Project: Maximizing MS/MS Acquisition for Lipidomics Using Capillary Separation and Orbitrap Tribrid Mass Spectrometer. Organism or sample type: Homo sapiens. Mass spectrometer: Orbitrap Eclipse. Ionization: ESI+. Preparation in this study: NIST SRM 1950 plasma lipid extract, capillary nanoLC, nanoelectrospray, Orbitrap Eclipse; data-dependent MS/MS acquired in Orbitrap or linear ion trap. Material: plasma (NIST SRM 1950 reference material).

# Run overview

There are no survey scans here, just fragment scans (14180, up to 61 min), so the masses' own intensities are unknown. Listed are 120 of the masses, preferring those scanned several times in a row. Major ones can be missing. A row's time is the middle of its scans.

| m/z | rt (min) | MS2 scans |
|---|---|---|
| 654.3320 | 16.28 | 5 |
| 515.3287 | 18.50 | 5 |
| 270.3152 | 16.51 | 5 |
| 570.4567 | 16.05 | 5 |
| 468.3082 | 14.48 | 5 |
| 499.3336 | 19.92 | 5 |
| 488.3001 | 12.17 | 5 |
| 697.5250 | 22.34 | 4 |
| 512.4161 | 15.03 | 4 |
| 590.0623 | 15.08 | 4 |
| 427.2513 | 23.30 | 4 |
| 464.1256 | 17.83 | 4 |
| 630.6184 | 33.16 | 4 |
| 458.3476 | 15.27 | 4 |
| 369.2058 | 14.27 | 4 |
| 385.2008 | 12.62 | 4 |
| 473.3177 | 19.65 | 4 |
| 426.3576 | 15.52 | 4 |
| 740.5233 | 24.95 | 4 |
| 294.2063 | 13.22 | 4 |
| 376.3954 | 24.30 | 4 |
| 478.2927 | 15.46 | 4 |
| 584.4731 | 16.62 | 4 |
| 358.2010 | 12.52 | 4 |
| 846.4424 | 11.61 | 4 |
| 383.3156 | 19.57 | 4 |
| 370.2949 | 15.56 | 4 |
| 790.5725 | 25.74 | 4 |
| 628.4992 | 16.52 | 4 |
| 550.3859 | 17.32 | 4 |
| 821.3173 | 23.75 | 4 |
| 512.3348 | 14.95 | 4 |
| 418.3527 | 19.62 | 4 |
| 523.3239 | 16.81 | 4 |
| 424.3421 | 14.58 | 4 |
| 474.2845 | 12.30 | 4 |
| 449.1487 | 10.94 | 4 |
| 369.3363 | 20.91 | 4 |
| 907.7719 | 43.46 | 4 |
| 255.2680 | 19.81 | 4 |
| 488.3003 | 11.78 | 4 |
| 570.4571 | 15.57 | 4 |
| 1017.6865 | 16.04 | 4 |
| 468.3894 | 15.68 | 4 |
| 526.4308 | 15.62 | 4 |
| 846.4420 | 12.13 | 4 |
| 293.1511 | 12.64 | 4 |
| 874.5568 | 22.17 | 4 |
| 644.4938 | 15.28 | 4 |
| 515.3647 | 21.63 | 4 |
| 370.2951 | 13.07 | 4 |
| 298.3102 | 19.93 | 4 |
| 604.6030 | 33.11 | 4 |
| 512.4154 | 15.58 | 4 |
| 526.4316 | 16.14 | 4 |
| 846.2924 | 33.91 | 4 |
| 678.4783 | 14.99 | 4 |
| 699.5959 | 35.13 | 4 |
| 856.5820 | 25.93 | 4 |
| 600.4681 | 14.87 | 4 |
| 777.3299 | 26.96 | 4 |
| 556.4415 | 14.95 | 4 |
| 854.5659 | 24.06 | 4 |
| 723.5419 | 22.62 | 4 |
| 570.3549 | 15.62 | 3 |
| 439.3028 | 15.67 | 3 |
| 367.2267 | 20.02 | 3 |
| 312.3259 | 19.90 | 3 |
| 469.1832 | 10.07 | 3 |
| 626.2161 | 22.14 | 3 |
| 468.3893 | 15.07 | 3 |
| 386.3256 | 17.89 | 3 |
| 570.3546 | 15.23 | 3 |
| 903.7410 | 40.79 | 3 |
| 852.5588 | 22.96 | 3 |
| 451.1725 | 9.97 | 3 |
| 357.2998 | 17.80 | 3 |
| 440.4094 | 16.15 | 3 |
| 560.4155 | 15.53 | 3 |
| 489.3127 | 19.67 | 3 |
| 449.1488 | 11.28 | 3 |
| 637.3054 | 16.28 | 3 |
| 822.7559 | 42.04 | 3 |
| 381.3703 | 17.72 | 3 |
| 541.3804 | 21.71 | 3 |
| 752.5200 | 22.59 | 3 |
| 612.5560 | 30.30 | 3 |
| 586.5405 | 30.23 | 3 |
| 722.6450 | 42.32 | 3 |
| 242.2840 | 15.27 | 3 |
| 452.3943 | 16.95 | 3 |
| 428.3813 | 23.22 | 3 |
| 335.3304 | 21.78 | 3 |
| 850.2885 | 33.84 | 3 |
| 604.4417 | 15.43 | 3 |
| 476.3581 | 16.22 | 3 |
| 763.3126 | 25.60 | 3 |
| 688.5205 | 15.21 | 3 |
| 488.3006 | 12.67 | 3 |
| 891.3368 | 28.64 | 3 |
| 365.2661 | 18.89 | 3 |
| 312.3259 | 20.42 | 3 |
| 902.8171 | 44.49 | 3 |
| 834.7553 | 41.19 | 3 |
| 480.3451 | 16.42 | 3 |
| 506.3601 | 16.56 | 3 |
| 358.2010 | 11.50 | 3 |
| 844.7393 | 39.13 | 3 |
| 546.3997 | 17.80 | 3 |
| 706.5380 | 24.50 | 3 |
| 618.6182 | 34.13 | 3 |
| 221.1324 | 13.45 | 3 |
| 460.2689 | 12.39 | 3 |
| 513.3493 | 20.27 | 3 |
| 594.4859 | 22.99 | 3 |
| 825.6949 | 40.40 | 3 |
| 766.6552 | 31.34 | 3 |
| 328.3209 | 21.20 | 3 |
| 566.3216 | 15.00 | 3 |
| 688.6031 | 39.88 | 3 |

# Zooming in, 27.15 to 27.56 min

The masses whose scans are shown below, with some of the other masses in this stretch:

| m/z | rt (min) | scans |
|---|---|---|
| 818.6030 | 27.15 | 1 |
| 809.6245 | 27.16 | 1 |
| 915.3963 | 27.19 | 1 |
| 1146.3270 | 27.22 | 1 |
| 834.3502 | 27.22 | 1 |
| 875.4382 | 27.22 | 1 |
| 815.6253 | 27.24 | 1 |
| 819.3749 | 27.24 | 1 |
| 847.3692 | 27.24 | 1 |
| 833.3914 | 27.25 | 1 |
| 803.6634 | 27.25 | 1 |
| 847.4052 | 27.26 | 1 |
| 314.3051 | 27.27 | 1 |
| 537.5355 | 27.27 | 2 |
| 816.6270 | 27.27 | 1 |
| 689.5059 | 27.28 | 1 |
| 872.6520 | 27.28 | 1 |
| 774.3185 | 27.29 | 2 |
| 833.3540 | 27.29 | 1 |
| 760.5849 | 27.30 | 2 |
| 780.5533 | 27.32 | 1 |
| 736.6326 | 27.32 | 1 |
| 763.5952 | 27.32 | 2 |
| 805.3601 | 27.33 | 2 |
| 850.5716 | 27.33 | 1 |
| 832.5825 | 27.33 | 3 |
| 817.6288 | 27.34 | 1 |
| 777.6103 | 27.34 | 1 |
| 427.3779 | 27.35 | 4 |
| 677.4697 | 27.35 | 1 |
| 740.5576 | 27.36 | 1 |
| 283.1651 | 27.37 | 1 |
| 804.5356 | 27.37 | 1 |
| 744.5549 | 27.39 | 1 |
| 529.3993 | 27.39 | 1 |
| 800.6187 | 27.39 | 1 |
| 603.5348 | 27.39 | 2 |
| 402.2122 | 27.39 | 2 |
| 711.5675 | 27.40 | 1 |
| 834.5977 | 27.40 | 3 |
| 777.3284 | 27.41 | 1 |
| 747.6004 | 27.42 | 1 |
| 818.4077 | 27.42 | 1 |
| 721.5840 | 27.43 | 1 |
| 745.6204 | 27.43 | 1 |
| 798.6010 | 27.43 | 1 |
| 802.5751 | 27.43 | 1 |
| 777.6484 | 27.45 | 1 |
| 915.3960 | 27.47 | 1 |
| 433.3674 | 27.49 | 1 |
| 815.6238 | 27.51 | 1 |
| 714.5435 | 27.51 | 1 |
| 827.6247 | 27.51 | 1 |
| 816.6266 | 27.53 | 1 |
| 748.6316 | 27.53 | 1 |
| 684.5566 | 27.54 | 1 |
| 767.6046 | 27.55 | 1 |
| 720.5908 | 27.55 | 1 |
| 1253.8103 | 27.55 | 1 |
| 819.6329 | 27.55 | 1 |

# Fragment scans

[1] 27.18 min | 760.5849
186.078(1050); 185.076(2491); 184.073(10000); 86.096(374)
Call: Fragments are those of a phosphatidylcholine. Mass fits PC 34:1, C42H82NO8P, as [M+H]+.
Peak formulas, by exact mass:
- 184.073: C5H15NO4P+

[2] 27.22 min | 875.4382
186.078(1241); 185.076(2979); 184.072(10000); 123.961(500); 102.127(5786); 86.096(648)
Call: Fragments with one fitting formula: 102.127 C6H16N+, 86.096 C5H12N+.

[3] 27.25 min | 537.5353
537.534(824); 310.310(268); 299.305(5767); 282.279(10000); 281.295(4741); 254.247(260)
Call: [M+H]+ of C34H68N2O2; a weak lead is N-[2-(hexadecanoylamino)ethyl]hexadecanamide, CCCCCCCCCCCCCCCC(=O)NCCNC(=O)CCCCCCCCCCCCCCC or something close to it. Confidence 0.57.
Peak formulas, by exact mass:
- 281.295: C18H37N2+
- 282.279: C18H36NO+
- 299.305: C18H39N2O+
- 537.534: C34H69N2O2+ (precursor)

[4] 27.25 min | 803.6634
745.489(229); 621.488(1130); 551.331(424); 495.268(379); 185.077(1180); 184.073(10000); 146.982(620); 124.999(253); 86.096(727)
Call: Ion formula probably C45H92N2O7P+. Confidence 0.72.
Peak formulas, by exact mass:
- 86.096: C5H12N+
- 184.073: C5H15NO4P+

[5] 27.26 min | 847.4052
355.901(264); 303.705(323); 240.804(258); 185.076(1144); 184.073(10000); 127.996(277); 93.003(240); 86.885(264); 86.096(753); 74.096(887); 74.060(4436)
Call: Fragments with one fitting formula: 86.096 C5H12N+, 74.096 C4H12N+, 74.060 C3H8NO+.

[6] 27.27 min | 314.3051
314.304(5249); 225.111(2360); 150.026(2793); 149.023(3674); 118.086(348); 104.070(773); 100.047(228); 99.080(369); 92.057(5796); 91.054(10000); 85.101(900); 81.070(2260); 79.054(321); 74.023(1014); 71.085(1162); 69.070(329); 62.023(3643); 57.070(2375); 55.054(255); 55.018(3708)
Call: Likely formula C19H39NO2 ([M+H]+, ion C19H40NO2+). Confidence 0.86.
Peak formulas, by exact mass:
- 55.018: C3H3O+
- 57.070: C4H9+
- 62.023: CH4NO2+
- 71.085: C5H11+
- 74.023: C2H4NO2+
- 81.070: C6H9+
- 85.101: C6H13+
- 91.054: C7H7+
- 104.070: C4H10NO2+
- 314.304: C19H40NO2+ (precursor)

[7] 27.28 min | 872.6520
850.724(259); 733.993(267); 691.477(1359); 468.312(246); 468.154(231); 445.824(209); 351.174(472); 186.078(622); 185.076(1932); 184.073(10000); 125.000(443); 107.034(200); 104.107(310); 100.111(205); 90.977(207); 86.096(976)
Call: [M+H]+ of PC O-44:8, C52H90NO7P (rule-based lipid annotation).
Peak formulas, by exact mass:
- 86.096: C5H12N+
- 125.000: C2H6O4P+
- 184.073: C5H15NO4P+
- 351.174: C26H23O+

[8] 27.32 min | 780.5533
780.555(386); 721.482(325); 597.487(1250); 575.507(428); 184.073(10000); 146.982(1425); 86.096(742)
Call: Ion formula probably C42H80NNaO8P+. Confidence 0.62. Likely class: Glycerophospholipids.
Peak formulas, by exact mass:
- 86.096: C5H12N+
- 146.982: C2H5NaO4P+
- 597.487: C39H65O4+
- 780.555: C42H80NNaO8P+ (precursor)

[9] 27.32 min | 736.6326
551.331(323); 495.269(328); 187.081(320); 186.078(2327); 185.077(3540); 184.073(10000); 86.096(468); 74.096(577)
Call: Fragments with one fitting formula: 74.096 C4H12N+. Candidate ion formulas, none certain: C40H87N3O6P+ 0.44.

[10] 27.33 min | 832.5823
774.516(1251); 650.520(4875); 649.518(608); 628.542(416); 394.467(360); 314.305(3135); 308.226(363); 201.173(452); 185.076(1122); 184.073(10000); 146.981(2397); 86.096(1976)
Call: Ion formula probably C46H84NNaO8P+. Confidence 0.61.
Peak formulas, by exact mass:
- 86.096: C5H12N+
- 146.981: C2H5NaO4P+
- 314.305: C19H40NO2+
- 649.518: C43H69O4+
- 774.516: C43H76NaO8P+•

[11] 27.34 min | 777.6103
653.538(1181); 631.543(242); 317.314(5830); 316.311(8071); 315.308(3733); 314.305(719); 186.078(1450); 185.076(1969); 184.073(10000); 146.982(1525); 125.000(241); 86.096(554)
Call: Ion formula probably C42H86N2O8P+. This ion alone may not settle the call. Confidence 0.84.
Peak formulas, by exact mass:
- 86.096: C5H12N+
- 184.073: C5H15NO4P+
- 314.305: C19H40NO2+
- 317.314: C18H41N2O2+

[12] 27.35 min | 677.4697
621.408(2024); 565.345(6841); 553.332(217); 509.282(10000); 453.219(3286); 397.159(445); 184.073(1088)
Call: Likely formula C43H65O4P ([M+H]+, ion C43H66O4P+). Confidence 0.75.
Peak formulas, by exact mass:
- 509.282: C31H42O4P+
- 565.345: C35H50O4P+

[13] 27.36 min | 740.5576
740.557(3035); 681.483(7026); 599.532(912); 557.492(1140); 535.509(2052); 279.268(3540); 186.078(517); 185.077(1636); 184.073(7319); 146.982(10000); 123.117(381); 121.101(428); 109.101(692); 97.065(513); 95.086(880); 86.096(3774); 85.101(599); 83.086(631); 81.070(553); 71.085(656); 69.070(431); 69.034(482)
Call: Ion formula probably C40H80NNaO7P+. Confidence 0.88. Likely class: Glycerophospholipids.
Peak formulas, by exact mass:
- 69.034: C4H5O+
- 69.070: C5H9+
- 71.085: C5H11+
- 81.070: C6H9+
- 83.086: C6H11+
- 85.101: C6H13+
- 86.096: C5H12N+
- 95.086: C7H11+
- 97.065: C6H9O+
- 109.101: C8H13+
- 121.101: C9H13+
- 146.982: C2H5NaO4P+
- 279.268: C19H35O+
- 535.509: C38H65N+•
- 557.492: C37H65O3+
- 681.483: C37H71NaO7P+
- 740.557: C40H80NNaO7P+ (precursor)

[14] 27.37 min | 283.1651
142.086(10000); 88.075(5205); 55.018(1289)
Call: Ion formula probably C14H23N2O4+. Confidence 0.74.
Peak formulas, by exact mass:
- 55.018: C3H3O+
- 88.075: C4H10NO+
- 142.086: C7H12NO2+

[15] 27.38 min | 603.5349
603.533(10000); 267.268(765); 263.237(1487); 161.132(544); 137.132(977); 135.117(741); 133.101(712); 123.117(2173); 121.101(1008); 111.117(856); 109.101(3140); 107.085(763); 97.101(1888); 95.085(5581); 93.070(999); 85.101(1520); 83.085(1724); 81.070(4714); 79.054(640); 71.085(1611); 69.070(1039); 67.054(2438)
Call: Ion formula probably C39H71O4+.
Peak formulas, by exact mass:
- 67.054: C5H7+
- 69.070: C5H9+
- 71.085: C5H11+
- 79.054: C6H7+
- 81.070: C6H9+
- 83.085: C6H11+
- 85.101: C6H13+
- 93.070: C7H9+
- 95.085: C7H11+
- 97.101: C7H13+
- 107.085: C8H11+
- 109.101: C8H13+
- 111.117: C8H15+
- 121.101: C9H13+
- 123.117: C9H15+
- 133.101: C10H13+
- 135.117: C10H15+
- 137.132: C10H17+
- 161.132: C12H17+
- 263.237: C18H31O+
- 267.268: C18H35O+
- 603.533: C39H71O4+ (precursor)

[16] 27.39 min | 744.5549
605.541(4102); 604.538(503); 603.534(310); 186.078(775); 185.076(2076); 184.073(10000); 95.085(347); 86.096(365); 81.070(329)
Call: Composition C41H79NO8P+; not identified further. Confidence 1.00.
Peak formulas, by exact mass:
- 184.073: C5H15NO4P+

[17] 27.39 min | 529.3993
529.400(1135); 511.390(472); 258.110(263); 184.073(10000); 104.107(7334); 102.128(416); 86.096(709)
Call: Fragments with one fitting formula: 104.107 C5H14NO+, 86.096 C5H12N+. Possible markers: 104.107 (choline).

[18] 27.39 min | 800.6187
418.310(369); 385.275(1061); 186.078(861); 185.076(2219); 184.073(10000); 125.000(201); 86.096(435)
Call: Composition C45H87NO8P+; not identified further. Confidence 1.00.
Peak formulas, by exact mass:
- 86.096: C5H12N+
- 184.073: C5H15NO4P+
- 385.275: C28H35N+•

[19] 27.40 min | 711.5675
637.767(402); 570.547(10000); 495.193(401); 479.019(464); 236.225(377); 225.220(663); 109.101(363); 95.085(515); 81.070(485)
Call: Neutral losses: C2H8NO4P to 570.547. Fragments with one fitting formula: 95.085 C7H11+. Candidate ion formulas, none certain: C42H80O6P+ 0.27; C44H75N2O5+ 0.12.

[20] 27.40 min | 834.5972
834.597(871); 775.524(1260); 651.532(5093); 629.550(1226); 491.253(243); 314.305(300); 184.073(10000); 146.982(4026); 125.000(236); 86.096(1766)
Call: Composition C46H86NNaO8P+; not identified further. Confidence 0.90.
Peak formulas, by exact mass:
- 86.096: C5H12N+
- 146.982: C2H5NaO4P+
- 629.550: C41H73O4+
- 775.524: C43H77NaO8P+
- 834.597: C46H86NNaO8P+ (precursor)

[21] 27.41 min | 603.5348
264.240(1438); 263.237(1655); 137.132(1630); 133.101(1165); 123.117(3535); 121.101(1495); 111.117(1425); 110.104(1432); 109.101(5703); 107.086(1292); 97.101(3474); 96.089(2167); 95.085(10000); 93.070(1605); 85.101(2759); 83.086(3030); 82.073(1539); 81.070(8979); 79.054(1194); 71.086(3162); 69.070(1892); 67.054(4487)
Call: Likely formula C39H72O5 ([M+H-H2O]+, ion C39H71O4+). Confidence 0.86.
Peak formulas, by exact mass:
- 67.054: C5H7+
- 69.070: C5H9+
- 71.086: C5H11+
- 79.054: C6H7+
- 81.070: C6H9+
- 83.086: C6H11+
- 85.101: C6H13+
- 93.070: C7H9+
- 95.085: C7H11+
- 97.101: C7H13+
- 107.086: C8H11+
- 109.101: C8H13+
- 111.117: C8H15+
- 121.101: C9H13+
- 123.117: C9H15+
- 133.101: C10H13+
- 137.132: C10H17+
- 263.237: C18H31O+

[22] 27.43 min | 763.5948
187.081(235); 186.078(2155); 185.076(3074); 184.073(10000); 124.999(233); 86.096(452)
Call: Ion formula probably C41H84N2O8P+. Confidence 0.68.
Peak formulas, by exact mass:
- 86.096: C5H12N+
- 184.073: C5H15NO4P+

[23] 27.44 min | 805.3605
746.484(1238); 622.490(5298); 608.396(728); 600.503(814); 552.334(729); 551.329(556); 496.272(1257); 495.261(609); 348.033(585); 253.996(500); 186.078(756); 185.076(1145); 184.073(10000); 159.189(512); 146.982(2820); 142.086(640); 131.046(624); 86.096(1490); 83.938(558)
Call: Fragments with one fitting formula: 142.086 C7H12NO2+, 86.096 C5H12N+.

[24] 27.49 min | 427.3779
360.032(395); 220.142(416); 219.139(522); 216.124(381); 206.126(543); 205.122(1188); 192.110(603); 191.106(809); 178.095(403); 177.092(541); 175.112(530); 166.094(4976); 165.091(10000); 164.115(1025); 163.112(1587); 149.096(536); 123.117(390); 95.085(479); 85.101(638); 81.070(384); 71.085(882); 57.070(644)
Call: Likely formula C26H50O4 ([M+H]+, ion C26H51O4+). A better scan would help confirm this. Confidence 0.92.
Peak formulas, by exact mass:
- 57.070: C4H9+
- 71.085: C5H11+
- 85.101: C6H13+
- 95.085: C7H11+
- 149.096: C10H13O+
- 163.112: C11H15O+
- 165.091: C10H13O2+
- 175.112: C12H15O+
Chance of each structure for C26H50O4 [M+H]+:
- bis (2ethylhexyl) sebacate, CCCCC(CC)COC(=O)CCCCCCCCC(=O)OCC(CC)CCCC, p=19%
- Dioctyl sebacate, CCCCCCCCOC(=O)CCCCCCCCC(=O)OCCCCCCCC, p=12%
- bis(6-methylheptyl) decanedioate, CC(C)CCCCCOC(=O)CCCCCCCCC(=O)OCCCCCC(C)C, p=3%
- none of these, p=66%

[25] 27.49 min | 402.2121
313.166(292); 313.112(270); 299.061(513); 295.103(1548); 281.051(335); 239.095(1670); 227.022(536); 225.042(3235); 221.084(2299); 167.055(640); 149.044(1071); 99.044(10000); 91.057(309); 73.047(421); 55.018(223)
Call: Likely siloxane background ion. Confidence 0.95.

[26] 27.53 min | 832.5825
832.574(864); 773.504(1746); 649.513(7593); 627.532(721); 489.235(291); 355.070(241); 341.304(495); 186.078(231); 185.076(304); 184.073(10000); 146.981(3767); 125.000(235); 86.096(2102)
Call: Composition C46H84NNaO8P+; not identified further. Confidence 0.97.
Peak formulas, by exact mass:
- 86.096: C5H12N+
- 146.981: C2H5NaO4P+
- 341.304: C21H41O3+
- 773.504: C43H75NaO8P+
- 832.574: C46H84NNaO8P+ (precursor)

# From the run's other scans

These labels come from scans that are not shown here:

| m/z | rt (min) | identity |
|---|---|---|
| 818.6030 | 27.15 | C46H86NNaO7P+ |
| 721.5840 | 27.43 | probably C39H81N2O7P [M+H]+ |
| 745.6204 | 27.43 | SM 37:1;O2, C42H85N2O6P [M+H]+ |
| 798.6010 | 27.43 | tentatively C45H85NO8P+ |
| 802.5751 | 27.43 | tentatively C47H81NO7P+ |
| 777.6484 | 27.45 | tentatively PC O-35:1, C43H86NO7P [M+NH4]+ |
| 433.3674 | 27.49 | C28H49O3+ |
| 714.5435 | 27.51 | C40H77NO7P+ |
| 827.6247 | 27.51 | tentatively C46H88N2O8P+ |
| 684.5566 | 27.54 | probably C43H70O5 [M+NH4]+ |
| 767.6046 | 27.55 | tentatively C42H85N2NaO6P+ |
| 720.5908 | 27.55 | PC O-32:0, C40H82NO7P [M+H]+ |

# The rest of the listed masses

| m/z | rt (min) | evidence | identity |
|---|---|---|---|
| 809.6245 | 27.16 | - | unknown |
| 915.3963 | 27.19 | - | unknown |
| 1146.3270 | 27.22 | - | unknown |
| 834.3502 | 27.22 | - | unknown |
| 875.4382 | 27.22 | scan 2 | unknown |
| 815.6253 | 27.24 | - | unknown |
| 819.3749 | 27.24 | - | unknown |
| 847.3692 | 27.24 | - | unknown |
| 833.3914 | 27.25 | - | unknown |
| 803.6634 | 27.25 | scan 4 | tentatively C45H92N2O7P+ |
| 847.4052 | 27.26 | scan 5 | unknown |
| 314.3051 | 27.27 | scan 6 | probably C19H39NO2 [M+H]+ |
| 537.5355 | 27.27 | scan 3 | tentatively N-[2-(hexadecanoylamino)ethyl]hexadecanamide or an isomer, C34H68N2O2 [M+H]+, usually a lab contaminant |
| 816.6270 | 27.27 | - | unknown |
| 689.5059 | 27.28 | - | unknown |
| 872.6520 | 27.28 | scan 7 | PC O-44:8, C52H90NO7P [M+H]+ |
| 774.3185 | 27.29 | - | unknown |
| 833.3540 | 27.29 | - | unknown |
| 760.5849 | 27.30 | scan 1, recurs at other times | PC 34:1, C42H82NO8P [M+H]+ (perhaps background, or a peak's tail) |
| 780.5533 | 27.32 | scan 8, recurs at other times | tentatively C42H80NNaO8P+ (perhaps background, or a peak's tail) |
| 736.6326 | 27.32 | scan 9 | unknown |
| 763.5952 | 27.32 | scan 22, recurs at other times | tentatively C41H84N2O8P+ (perhaps background, or a peak's tail) |
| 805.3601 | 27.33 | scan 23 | unknown |
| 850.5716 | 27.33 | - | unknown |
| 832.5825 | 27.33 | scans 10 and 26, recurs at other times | tentatively C46H84NNaO8P+ (perhaps background, or a peak's tail) |
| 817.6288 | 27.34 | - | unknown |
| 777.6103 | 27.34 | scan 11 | tentatively C42H86N2O8P+ |
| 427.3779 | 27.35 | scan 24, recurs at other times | probably C26H50O4 [M+H]+ (perhaps background, or a peak's tail) |
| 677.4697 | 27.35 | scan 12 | probably C43H65O4P [M+H]+ |
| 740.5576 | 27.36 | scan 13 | tentatively C40H80NNaO7P+ |
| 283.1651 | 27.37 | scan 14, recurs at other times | tentatively C14H23N2O4+ (perhaps background, or a peak's tail) |
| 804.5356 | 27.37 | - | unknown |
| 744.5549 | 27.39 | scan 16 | C41H79NO8P+ |
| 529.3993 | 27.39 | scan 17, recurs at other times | unknown (perhaps background, or a peak's tail) |
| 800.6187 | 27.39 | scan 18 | C45H87NO8P+ |
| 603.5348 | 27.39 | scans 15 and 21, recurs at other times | probably C39H72O5 [M+H-H2O]+ (perhaps background, or a peak's tail) |
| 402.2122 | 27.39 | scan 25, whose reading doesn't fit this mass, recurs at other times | unknown (perhaps background, or a peak's tail) |
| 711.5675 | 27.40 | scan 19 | unknown |
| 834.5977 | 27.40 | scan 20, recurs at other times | C46H86NNaO8P+ (perhaps background, or a peak's tail) |
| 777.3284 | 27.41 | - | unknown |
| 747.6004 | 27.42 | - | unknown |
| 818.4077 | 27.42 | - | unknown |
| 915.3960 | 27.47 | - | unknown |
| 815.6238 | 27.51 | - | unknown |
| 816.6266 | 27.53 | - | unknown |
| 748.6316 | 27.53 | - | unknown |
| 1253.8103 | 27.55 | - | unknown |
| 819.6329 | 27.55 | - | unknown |